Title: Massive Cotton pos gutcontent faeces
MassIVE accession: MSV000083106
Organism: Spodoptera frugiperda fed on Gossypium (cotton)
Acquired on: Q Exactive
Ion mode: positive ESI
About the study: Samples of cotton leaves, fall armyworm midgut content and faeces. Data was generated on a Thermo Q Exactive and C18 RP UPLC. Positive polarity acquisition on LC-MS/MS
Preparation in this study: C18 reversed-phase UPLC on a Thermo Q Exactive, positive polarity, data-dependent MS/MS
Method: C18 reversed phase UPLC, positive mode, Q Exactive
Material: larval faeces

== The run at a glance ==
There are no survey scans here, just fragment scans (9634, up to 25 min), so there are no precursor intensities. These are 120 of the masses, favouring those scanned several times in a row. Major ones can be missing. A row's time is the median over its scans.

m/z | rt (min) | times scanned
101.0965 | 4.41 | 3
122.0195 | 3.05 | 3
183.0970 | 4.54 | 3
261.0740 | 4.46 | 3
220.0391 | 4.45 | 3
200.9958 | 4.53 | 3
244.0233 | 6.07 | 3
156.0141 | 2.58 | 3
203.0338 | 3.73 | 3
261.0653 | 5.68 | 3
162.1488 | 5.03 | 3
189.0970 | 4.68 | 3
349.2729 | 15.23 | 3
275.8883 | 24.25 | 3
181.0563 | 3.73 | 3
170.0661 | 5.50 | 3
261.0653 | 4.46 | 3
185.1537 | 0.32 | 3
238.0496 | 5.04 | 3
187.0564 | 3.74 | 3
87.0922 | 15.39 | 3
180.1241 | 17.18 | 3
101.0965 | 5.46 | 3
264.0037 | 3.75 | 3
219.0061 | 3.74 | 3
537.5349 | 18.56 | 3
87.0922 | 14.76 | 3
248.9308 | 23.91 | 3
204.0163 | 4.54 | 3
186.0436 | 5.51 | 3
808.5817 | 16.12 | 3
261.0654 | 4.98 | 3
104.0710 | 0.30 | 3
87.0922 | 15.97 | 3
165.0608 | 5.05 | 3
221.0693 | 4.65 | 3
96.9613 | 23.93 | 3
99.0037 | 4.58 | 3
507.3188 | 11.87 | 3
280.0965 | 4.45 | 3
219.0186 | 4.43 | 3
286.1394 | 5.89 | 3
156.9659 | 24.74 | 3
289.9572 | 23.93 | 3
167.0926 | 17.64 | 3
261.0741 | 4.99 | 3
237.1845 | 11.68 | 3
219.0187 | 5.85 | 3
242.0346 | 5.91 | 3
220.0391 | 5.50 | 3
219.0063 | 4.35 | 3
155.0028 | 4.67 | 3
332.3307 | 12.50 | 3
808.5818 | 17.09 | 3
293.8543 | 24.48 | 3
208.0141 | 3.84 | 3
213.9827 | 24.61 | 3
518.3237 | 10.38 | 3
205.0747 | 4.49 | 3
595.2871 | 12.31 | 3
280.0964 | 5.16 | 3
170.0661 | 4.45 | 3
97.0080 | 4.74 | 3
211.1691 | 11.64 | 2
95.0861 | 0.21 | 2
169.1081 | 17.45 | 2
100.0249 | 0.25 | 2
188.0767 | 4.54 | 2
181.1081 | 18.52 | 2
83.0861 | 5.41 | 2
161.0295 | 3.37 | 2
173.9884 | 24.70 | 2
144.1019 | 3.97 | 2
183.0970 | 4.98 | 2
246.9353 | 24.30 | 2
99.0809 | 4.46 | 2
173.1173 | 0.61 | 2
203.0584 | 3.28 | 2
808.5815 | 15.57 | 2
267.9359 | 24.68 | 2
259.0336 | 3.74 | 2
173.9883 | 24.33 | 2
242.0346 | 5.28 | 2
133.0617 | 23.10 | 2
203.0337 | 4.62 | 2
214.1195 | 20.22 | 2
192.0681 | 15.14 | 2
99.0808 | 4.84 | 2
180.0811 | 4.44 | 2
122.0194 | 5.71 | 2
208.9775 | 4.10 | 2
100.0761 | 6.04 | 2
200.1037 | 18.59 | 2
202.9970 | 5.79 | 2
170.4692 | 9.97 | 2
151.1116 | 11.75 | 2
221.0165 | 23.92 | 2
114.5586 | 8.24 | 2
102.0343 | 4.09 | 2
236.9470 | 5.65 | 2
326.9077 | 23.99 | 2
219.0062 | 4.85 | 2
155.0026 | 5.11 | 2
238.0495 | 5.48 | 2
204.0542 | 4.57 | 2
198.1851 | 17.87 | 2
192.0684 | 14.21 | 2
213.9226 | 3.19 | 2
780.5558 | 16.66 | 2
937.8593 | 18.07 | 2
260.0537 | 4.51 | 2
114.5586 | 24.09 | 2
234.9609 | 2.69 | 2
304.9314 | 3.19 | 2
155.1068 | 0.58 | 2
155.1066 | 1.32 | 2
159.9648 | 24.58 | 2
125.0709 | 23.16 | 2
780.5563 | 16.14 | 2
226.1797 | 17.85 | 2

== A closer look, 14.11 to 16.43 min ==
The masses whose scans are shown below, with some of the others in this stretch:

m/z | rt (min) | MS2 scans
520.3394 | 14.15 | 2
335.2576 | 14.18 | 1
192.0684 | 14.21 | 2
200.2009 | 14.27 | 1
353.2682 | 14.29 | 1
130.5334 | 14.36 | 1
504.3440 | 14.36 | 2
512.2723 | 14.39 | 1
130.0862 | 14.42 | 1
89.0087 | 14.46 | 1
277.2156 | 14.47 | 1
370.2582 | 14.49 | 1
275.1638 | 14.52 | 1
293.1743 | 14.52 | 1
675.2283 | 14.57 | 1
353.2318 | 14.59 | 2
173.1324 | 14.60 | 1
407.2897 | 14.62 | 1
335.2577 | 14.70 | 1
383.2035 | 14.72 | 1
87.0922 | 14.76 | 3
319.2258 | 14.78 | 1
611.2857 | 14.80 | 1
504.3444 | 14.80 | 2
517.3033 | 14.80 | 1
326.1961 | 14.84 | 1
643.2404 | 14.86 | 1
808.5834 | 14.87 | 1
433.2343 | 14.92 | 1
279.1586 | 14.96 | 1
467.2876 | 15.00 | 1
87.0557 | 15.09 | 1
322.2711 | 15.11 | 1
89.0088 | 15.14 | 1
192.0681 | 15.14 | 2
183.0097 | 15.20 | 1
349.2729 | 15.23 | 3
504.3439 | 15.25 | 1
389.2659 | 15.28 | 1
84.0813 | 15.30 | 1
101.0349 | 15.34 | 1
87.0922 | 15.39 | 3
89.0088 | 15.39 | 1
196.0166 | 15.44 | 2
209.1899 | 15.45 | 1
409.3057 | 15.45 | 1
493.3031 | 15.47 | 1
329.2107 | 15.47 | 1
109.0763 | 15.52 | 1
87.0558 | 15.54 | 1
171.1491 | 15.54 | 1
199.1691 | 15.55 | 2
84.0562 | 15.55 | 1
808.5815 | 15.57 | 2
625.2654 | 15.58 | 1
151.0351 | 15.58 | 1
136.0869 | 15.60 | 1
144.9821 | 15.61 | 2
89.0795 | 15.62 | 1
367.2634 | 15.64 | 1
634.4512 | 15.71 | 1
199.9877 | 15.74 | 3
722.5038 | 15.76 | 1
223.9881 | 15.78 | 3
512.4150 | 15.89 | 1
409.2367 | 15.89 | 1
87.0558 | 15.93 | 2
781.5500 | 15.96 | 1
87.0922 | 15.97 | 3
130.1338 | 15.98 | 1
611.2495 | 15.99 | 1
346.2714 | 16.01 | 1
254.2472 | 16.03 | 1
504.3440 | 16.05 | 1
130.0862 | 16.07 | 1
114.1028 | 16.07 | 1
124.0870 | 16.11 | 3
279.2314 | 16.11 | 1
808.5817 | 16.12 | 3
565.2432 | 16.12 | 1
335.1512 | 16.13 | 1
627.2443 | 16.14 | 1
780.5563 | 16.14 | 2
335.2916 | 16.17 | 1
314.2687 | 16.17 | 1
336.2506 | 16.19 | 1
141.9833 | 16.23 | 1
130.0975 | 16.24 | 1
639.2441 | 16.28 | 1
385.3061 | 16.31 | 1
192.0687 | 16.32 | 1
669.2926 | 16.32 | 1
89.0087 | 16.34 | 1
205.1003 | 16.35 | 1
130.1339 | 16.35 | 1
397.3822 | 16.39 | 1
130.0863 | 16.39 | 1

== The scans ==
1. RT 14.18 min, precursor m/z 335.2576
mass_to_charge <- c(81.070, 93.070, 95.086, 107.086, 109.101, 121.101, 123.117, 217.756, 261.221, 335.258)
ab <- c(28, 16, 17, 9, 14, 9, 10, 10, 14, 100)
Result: Probably MG 18:3, C21H36O4, as [M+H-H2O]+.
Peak assignments: 81.070: C6H9+ | 93.070: C7H9+ | 95.086: C7H11+ | 107.086: C8H11+ | 109.101: C8H13+ | 121.101: C9H13+ | 123.117: C9H15+ | 261.221: C18H29O+ (loss of C3H6O2) | 335.258: precursor

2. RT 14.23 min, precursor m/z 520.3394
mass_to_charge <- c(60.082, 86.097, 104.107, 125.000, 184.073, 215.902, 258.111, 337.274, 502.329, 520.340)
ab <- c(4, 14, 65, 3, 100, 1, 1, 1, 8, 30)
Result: [M+H]+ of LPC 18:2, C26H50NO7P (rule-based lipid annotation).
Peak assignments: 60.082: C3H10N+ | 86.097: C5H12N+ | 104.107: C5H14NO+ | 184.073: C5H15NO4P+ | 520.340: precursor

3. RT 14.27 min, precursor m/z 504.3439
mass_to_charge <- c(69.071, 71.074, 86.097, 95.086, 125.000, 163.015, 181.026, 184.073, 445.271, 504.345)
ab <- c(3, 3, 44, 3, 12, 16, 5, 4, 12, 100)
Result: Tentative composition C26H51NO6P+. Class: Glycerophospholipids.
Peak assignments: 69.071: C5H9+ | 86.097: C5H12N+ | 95.086: C7H11+ | 125.000: C2H6O4P+ | 163.015: C5H8O4P+ | 181.026: C5H10O5P+ | 184.073: C5H15NO4P+ | 504.345: precursor

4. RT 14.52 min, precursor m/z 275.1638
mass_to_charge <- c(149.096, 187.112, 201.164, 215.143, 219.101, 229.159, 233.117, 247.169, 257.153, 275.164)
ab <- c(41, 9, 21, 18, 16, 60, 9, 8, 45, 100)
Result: Composition C17H23O3+; not identified further.
Peak assignments: 149.096: C10H13O+ (loss of C7H10O2) | 187.112: C13H15O+ (loss of C4H8O2) | 201.164: C15H21+ (loss of C2H2O3) | 215.143: C15H19O+ (loss of C2H4O2) | 219.101: C13H15O3+ (loss of C4H8) | 229.159: C16H21O+ (loss of CH2O2) | 233.117: C14H17O3+ (loss of C3H6) | 247.169: C16H23O2+ (loss of CO) | 257.153: C17H21O2+ (loss of H2O) | 275.164: precursor

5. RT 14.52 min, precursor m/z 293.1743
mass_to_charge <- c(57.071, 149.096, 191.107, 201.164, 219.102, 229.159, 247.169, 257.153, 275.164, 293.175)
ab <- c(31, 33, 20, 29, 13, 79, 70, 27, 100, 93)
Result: Composition C17H25O4+; not identified further.
Peak assignments: 57.071: C4H9+ | 149.096: C10H13O+ (loss of C7H12O3) | 191.107: C12H15O2+ (loss of C5H10O2) | 201.164: C15H21+ (loss of C2H4O4) | 219.102: C13H15O3+ (loss of C4H10O) | 229.159: C16H21O+ (loss of CH2O2 + H2O) | 247.169: C16H23O2+ (loss of CH2O2) | 275.164: C17H23O3+ (loss of H2O) | 293.175: precursor

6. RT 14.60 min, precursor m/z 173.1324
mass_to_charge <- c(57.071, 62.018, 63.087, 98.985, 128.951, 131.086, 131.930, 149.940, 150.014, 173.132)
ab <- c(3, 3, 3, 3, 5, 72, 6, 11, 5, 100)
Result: Composition C13H17+; not identified further.
Peak assignments: 131.086: C10H11+ (loss of C3H6) | 173.132: precursor

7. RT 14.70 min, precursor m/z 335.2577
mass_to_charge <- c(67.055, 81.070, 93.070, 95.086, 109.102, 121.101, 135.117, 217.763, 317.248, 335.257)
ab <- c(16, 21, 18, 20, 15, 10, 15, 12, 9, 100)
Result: Composition C21H35O3+; not identified further.
Peak assignments: 67.055: C5H7+ | 81.070: C6H9+ | 93.070: C7H9+ | 95.086: C7H11+ | 109.102: C8H13+ | 121.101: C9H13+ | 135.117: C10H15+ | 317.248: C21H33O2+ (loss of H2O) | 335.257: precursor

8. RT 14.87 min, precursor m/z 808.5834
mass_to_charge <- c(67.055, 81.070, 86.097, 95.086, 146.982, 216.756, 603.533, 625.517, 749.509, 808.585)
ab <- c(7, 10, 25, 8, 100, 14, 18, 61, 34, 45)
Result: Likely formula C44H84NO8P ([M+Na]+, ion C44H84NNaO8P+). Class: Glycerophospholipids.
Peak assignments: 67.055: C5H7+ | 81.070: C6H9+ | 86.097: C5H12N+ | 95.086: C7H11+ | 146.982: C2H5NaO4P+ | 603.533: C37H72NaO4+ | 749.509: C41H75NaO8P+ (loss of C3H9N) | 808.585: precursor

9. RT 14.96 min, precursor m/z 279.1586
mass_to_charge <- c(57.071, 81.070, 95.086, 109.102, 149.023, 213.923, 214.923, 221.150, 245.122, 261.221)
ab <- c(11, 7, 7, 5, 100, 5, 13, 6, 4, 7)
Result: Likely formula C16H22O4 ([M+H]+, ion C16H23O4+). Class: Benzene and substituted derivatives.
Peak assignments: 57.071: C4H9+ | 81.070: C6H9+ (loss of C10H14O4) | 95.086: C7H11+ (loss of C9H12O4) | 109.102: C8H13+ (loss of C8H10O4) | 149.023: C8H5O3+ (loss of C8H18O)

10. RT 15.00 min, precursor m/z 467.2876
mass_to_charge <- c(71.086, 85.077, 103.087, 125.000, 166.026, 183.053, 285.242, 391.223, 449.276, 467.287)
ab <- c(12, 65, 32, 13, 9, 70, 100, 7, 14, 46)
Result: Small ions: 103.087 C4H11N2O+, 85.077 C4H9N2+, 71.086 C5H11+. Tentative formulas, best first: C21H44N2O7P+ 0.17; C26H40N2NaO4+ 0.11.

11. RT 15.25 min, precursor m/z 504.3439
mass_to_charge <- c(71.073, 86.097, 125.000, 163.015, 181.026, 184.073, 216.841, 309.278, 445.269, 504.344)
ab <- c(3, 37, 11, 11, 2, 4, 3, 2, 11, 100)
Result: Tentative composition C26H51NO6P+. Class: Glycerophospholipids.
Peak assignments: 86.097: C5H12N+ | 125.000: C2H6O4P+ | 163.015: C5H8O4P+ | 181.026: C5H10O5P+ | 184.073: C5H15NO4P+ | 504.344: precursor

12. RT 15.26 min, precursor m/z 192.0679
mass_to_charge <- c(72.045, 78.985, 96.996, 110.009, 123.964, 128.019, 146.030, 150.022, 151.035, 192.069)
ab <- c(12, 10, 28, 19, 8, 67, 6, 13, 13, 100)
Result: Losses from the precursor: C3H6 to 150.022. Small ions: 72.045 C3H6NO+.

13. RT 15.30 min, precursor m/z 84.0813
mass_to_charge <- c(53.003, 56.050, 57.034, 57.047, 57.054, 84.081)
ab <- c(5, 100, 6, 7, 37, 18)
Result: Composition C5H10N+; not identified further.
Peak assignments: 56.050: C3H6N+ (loss of C2H4) | 84.081: precursor
Ranked candidates for C5H9N [M+H]+: 0.18 Pentanenitrile, CCCCC#N | 0.04 2-methyl-3-methylideneazetidine, C=C1CNC1C | 0.78 none of these

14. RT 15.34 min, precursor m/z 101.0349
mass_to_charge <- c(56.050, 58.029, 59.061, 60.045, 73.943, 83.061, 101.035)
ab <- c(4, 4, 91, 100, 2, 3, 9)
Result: Tentative composition C3H5N2O2+. Much of the strong signal is not assigned to this ion.

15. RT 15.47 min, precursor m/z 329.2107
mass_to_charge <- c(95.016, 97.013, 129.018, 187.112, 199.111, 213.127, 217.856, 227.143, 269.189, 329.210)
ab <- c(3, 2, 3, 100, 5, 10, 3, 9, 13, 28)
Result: Likely formula C21H28O3 ([M+H]+, ion C21H29O3+). Class: Prenol lipids.
Peak assignments: 187.112: C13H15O+ (loss of C8H14O2) | 199.111: C14H15O+ (loss of C7H14O2) | 213.127: C15H17O+ (loss of C6H12O2) | 227.143: C16H19O+ (loss of C5H10O2) | 329.210: precursor
Ranked candidates for C21H28O3 [M+H]+: 0.49 methyl 7-oxodehydroabietate, COC(=O)C1(C)CCCC2(C)c3ccc(C(C)C)cc3C(=O)CC12 | 0.14 COC(=O)C1(C)CCCC2(C)c3cc(O)c(C(C)C)cc3C=CC12 | 0.06 C=C(C)c1cc(O)cc2c1CCC1C(C)(C(=O)OC)CCCC21C | 0.31 none of these

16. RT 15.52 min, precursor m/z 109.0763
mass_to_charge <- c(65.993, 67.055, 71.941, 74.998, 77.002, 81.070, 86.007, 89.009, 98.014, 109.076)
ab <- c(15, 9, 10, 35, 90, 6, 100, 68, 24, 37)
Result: Tentative composition C6H9N2+. The call may need more than this one scan. Much of the strong signal is not assigned to this ion.

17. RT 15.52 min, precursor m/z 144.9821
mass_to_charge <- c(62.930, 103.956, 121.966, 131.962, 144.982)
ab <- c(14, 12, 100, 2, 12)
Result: Likely inorganic or metal-containing ion.

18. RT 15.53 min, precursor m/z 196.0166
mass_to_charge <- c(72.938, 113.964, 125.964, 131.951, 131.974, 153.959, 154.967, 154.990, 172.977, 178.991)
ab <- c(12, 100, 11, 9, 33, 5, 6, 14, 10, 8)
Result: Likely inorganic or metal-containing ion.

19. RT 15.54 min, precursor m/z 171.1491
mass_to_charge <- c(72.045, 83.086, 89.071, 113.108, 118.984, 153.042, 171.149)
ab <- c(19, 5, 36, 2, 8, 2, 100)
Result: Likely formula C9H18N2O ([M+H]+, ion C9H19N2O+).
Peak assignments: 72.045: C3H6NO+ (loss of C6H13N) | 83.086: C6H11+ (loss of C3H8N2O) | 89.071: C3H9N2O+ (loss of C6H10) | 113.108: C6H13N2+ (loss of C3H6O) | 171.149: precursor
Ranked candidates for C9H18N2O [M+H]+: 0.14 3-Cyclohexyl-1,1-dimethylurea, CN(C)C(=O)NC1CCCCC1 | 0.86 none of these

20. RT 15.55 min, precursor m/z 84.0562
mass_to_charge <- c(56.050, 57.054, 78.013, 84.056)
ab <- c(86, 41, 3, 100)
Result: Likely formula C3H5N3 ([M+H]+, ion C3H6N3+).

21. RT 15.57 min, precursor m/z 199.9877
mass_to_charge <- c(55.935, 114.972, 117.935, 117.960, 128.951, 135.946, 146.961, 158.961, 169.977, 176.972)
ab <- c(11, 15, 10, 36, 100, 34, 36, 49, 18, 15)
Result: Likely inorganic or metal-containing ion.

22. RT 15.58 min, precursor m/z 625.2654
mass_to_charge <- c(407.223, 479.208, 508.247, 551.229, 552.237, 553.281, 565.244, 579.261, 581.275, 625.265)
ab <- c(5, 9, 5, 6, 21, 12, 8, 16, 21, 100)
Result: Likely formula C35H36N4O7 ([M+H]+, ion C35H37N4O7+). Class: Tetrapyrroles and derivatives.
Peak assignments: 551.229: C32H31N4O5+ (loss of C3H6O2) | 552.237: C32H32N4O5+• | 553.281: C33H37N4O4+ (loss of C2O3) | 579.261: C34H35N4O5+ (loss of CH2O2) | 625.265: precursor

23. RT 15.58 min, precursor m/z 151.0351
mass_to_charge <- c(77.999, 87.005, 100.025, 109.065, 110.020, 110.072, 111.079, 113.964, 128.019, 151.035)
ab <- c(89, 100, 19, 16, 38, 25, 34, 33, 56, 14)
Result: Unassigned.

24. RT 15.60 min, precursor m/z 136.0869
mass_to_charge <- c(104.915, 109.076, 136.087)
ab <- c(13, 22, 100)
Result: Composition C7H10N3+; not identified further. This scan alone may not settle the call.
Peak assignments: 109.076: C6H9N2+ (loss of HCN) | 136.087: precursor

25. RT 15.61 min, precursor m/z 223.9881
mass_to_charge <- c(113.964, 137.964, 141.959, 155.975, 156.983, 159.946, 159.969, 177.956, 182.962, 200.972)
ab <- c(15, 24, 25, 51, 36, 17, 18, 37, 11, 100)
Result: Likely inorganic or metal-containing ion.

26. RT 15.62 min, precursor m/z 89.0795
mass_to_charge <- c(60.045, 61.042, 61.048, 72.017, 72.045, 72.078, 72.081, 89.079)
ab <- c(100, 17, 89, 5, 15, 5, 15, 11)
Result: Losses from the precursor: C2H4 to 61.048.

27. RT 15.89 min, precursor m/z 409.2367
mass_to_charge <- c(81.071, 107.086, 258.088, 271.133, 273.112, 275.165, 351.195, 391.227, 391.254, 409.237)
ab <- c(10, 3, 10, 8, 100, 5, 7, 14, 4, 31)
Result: Composition C26H33O4+; not identified further.
Peak assignments: 81.071: C6H9+ | 258.088: C15H14O4+• | 271.133: C17H19O3+ (loss of C9H14O) | 273.112: C16H17O4+ (loss of C10H16) | 275.165: C17H23O3+ (loss of C9H10O) | 391.227: C26H31O3+ (loss of H2O) | 409.237: precursor

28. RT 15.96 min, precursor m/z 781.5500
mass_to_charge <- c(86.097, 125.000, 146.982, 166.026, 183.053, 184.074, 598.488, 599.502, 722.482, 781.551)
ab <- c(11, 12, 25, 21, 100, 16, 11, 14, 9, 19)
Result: Small ions: 86.097 C5H12N+.

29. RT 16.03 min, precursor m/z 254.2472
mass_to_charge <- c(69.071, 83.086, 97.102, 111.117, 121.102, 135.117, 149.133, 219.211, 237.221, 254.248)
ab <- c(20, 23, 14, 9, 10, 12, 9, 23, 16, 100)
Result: Composition C16H32NO+; not identified further.
Peak assignments: 69.071: C5H9+ (loss of C11H23NO) | 83.086: C6H11+ (loss of C10H21NO) | 97.102: C7H13+ (loss of C9H19NO) | 111.117: C8H15+ (loss of C8H17NO) | 121.102: C9H13+ | 135.117: C10H15+ | 219.211: C16H27+ (loss of H2O + NH3) | 237.221: C16H29O+ (loss of NH3) | 254.248: precursor

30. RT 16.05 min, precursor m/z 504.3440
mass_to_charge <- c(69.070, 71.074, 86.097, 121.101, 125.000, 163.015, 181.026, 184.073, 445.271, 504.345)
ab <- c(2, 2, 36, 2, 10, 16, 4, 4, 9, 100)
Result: Tentative composition C26H51NO6P+. Class: Glycerophospholipids.
Peak assignments: 69.070: C5H9+ | 86.097: C5H12N+ | 121.101: C9H13+ | 125.000: C2H6O4P+ | 163.015: C5H8O4P+ | 181.026: C5H10O5P+ | 184.073: C5H15NO4P+ | 504.345: precursor

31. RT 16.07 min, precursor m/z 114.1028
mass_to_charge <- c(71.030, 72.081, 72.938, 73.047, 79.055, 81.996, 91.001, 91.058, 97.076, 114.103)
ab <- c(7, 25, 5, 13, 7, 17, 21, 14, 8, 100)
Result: Tentative composition C5H12N3+.

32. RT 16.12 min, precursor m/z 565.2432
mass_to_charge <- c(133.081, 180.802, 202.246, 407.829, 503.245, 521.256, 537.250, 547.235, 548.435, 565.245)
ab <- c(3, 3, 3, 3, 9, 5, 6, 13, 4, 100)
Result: Tentative composition C33H33N4O5+. Class: Tetrapyrroles and derivatives.
Peak assignments: 503.245: C32H31N4O2+ (loss of CH2O3) | 521.256: C32H33N4O3+ (loss of CO2) | 537.250: C32H33N4O4+ (loss of CO) | 547.235: C33H31N4O4+ (loss of H2O) | 565.245: precursor

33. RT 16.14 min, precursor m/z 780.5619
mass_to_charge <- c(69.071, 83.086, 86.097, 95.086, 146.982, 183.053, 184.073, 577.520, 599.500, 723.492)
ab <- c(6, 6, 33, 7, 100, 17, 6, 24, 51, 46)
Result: Small ions: 95.086 C7H11+, 86.097 C5H12N+, 83.086 C6H11+, 69.071 C5H9+.

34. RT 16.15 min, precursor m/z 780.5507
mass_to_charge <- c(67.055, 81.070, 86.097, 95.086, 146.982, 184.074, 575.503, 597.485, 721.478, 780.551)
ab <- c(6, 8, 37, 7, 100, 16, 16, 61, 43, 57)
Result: Likely formula C42H80NO8P ([M+Na]+, ion C42H80NNaO8P+). Class: Glycerophospholipids.
Peak assignments: 67.055: C5H7+ | 81.070: C6H9+ | 86.097: C5H12N+ | 95.086: C7H11+ | 146.982: C2H5NaO4P+ | 721.478: C39H71NaO8P+ (loss of C3H9N) | 780.551: precursor

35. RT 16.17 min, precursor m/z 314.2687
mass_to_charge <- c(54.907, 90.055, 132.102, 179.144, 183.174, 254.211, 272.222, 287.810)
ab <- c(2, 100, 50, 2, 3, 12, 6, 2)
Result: Likely formula C18H35NO3 ([M+H]+, ion C18H36NO3+). Class: Carboxylic acids and derivatives.
Peak assignments: 90.055: C3H8NO2+ | 132.102: C6H14NO2+ (loss of C12H22O) | 254.211: C15H28NO2+ (loss of C3H8O) | 272.222: C15H30NO3+ (loss of C3H6)

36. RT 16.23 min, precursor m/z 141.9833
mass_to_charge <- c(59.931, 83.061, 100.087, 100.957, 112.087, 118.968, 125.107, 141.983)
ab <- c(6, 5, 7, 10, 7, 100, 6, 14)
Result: Not annotated.

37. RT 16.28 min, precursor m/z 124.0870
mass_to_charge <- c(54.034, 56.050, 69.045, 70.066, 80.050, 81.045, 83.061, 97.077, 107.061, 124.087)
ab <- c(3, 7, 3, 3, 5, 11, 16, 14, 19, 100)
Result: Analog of 5-methylcytosine (Cc1cnc(=O)[nH]c1N); mass difference -1.9793, +CH2 -O. 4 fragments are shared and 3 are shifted. Formula C6H9N3, [M+H]+. The scaffold is a hypothesis.
Peak assignments: 54.034: C3H4N+ (loss of C3H6N2) | 56.050: C3H6N+ (loss of C3H4N2) | 69.045: C3H5N2+ (loss of C3H5N) | 80.050: C5H6N+ (loss of CH4N2) | 81.045: C4H5N2+ (loss of C2H5N) | 83.061: C4H7N2+ (loss of C2H3N) | 107.061: C6H7N2+ (loss of NH3) | 124.087: precursor

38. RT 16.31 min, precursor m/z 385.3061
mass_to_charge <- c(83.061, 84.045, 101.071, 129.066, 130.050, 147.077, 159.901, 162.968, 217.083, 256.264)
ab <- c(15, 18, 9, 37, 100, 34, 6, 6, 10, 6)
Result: [M+H]+ of C21H40N2O4; probably Gln-C16:0, CCCCCCCCCCCCCCCC(=O)NC(CCC(N)=O)C(=O)O or a near isomer. Class: Carboxylic acids and derivatives.
Peak assignments: 83.061: C4H7N2+ | 84.045: C4H6NO+ | 101.071: C4H9N2O+ | 129.066: C5H9N2O2+ | 130.050: C5H8NO3+ | 147.077: C5H11N2O3+ | 256.264: C16H34NO+ (loss of C5H7NO3)

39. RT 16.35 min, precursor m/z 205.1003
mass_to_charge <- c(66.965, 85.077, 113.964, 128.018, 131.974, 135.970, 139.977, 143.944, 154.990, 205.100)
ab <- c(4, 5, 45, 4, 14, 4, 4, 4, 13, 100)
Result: Likely inorganic or metal-containing ion. This scan alone may not settle the call.

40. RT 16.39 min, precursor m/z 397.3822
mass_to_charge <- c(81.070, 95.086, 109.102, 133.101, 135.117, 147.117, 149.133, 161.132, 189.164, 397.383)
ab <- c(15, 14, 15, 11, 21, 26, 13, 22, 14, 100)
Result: Composition C29H49+; not identified further.
Peak assignments: 81.070: C6H9+ | 95.086: C7H11+ | 109.102: C8H13+ | 133.101: C10H13+ | 135.117: C10H15+ | 147.117: C11H15+ | 149.133: C11H17+ | 161.132: C12H17+ | 189.164: C14H21+ | 397.383: precursor
Ranked candidates: 0.15 Stigmastane-3,6-diol, CCC(CCC(C)C1CCC2C3CC(O)C4CC(O)CCC4(C)C3CCC12C)C(C)C as [M+H-2H2O]+ | 0.08 C=C(C)C(CC)CCC(C)C1CCC2C3CC=C4CCCCC4(C)C3CCC12C as [M+H]+ | 0.77 none of these

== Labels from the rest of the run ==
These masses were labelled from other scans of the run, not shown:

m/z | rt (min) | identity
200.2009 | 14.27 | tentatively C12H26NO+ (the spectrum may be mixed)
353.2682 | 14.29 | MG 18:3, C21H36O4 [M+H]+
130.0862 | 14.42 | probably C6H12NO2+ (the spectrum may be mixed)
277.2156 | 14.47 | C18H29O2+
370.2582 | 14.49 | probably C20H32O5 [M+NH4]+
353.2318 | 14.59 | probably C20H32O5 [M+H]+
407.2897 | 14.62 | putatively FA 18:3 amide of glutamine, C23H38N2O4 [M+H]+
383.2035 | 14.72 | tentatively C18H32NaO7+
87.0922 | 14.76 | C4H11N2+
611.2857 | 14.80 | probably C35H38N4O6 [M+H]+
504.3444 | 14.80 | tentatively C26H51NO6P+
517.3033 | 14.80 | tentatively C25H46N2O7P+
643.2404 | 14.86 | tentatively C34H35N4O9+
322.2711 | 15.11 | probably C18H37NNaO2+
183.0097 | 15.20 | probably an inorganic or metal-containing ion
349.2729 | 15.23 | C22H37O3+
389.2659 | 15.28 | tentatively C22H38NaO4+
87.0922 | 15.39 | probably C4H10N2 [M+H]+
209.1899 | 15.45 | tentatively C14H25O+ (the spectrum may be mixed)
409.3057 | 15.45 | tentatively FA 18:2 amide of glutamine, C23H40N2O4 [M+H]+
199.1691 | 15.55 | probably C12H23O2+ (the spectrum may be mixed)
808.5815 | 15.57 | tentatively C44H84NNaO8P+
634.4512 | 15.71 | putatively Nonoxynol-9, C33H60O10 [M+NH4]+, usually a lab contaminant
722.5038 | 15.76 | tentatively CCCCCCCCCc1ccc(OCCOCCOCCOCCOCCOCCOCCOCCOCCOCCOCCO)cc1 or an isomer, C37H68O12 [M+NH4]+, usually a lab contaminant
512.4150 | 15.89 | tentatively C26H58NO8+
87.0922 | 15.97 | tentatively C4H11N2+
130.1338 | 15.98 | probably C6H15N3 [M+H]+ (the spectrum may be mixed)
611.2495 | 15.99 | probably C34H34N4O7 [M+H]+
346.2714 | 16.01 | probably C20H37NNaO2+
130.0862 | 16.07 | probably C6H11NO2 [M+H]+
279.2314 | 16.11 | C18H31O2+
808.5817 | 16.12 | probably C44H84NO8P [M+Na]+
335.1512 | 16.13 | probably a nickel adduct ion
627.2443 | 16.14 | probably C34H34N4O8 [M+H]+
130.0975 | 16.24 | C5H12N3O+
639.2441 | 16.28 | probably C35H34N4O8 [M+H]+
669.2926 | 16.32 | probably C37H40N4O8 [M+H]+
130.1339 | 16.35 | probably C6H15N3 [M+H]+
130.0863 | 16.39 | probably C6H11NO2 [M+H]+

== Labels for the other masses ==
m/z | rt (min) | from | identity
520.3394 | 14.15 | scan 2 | LPC 18:2, C26H50NO7P [M+H]+
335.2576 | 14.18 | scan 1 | likely MG 18:3, C21H36O4 [M+H-H2O]+
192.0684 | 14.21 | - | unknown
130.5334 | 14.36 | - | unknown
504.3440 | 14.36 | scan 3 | tentatively C26H51NO6P+
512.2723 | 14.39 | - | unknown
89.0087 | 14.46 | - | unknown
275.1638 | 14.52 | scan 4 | C17H23O3+
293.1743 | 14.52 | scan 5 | C17H25O4+
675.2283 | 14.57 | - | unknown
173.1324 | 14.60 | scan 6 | C13H17+
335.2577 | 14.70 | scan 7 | C21H35O3+
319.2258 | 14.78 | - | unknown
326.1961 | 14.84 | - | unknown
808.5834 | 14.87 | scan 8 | probably C44H84NO8P [M+Na]+
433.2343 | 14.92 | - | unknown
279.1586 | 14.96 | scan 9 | probably C16H22O4 [M+H]+
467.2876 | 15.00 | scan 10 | unknown
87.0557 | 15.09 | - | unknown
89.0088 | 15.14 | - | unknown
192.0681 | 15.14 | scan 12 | unknown
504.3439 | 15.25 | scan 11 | tentatively C26H51NO6P+
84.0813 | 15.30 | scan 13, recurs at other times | C5H10N+ (perhaps background, or a peak's tail)
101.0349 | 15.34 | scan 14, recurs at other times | tentatively C3H5N2O2+ (the spectrum may be mixed) (perhaps background, or a peak's tail)
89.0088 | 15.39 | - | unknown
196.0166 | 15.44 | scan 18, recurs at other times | probably an inorganic or metal-containing ion (perhaps background, or a peak's tail)
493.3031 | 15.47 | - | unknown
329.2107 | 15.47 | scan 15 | probably C21H28O3 [M+H]+
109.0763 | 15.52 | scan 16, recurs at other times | tentatively C6H9N2+ (the spectrum may be mixed) (perhaps background, or a peak's tail)
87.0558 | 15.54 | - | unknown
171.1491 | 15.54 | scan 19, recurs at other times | probably C9H18N2O [M+H]+ (perhaps background, or a peak's tail)
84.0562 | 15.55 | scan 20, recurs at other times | probably C3H5N3 [M+H]+ (perhaps background, or a peak's tail)
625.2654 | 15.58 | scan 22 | probably C35H36N4O7 [M+H]+
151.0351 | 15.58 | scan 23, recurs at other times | unknown (perhaps background, or a peak's tail)
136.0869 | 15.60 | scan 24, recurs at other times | probably C7H10N3+ (perhaps background, or a peak's tail)
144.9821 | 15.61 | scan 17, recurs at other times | probably an inorganic or metal-containing ion (perhaps background, or a peak's tail)
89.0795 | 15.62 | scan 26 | unknown
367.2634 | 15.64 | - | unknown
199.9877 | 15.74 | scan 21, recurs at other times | probably an inorganic or metal-containing ion (perhaps background, or a peak's tail)
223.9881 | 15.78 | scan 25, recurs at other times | probably an inorganic or metal-containing ion (perhaps background, or a peak's tail)
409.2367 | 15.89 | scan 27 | C26H33O4+
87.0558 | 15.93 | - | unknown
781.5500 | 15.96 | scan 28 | unknown
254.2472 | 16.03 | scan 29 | C16H32NO+
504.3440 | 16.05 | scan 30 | tentatively C26H51NO6P+
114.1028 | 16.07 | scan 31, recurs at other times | tentatively C5H12N3+ (perhaps background, or a peak's tail)
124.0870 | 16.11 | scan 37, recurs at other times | probably C6H9N3 [M+H]+ (perhaps background, or a peak's tail)
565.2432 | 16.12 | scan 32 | tentatively C33H33N4O5+
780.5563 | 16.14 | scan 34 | probably C42H80NO8P [M+Na]+
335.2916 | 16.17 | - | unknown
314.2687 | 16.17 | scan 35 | probably C18H35NO3 [M+H]+
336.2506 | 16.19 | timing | probably [M+Na]+ of the molecule that gives 314.2687 (C18H35NO3)
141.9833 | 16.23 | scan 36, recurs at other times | unknown (perhaps background, or a peak's tail)
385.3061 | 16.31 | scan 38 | likely Gln-C16:0 or an isomer, C21H40N2O4 [M+H]+
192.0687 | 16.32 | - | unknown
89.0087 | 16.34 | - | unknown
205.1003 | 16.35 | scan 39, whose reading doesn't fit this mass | unknown
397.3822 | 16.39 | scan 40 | C29H49+

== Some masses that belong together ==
- At 16.17 min, 2 masses probably come from one molecule, C18H35NO3: 314.2687 [M+H]+ and 336.2506 [M+Na]+.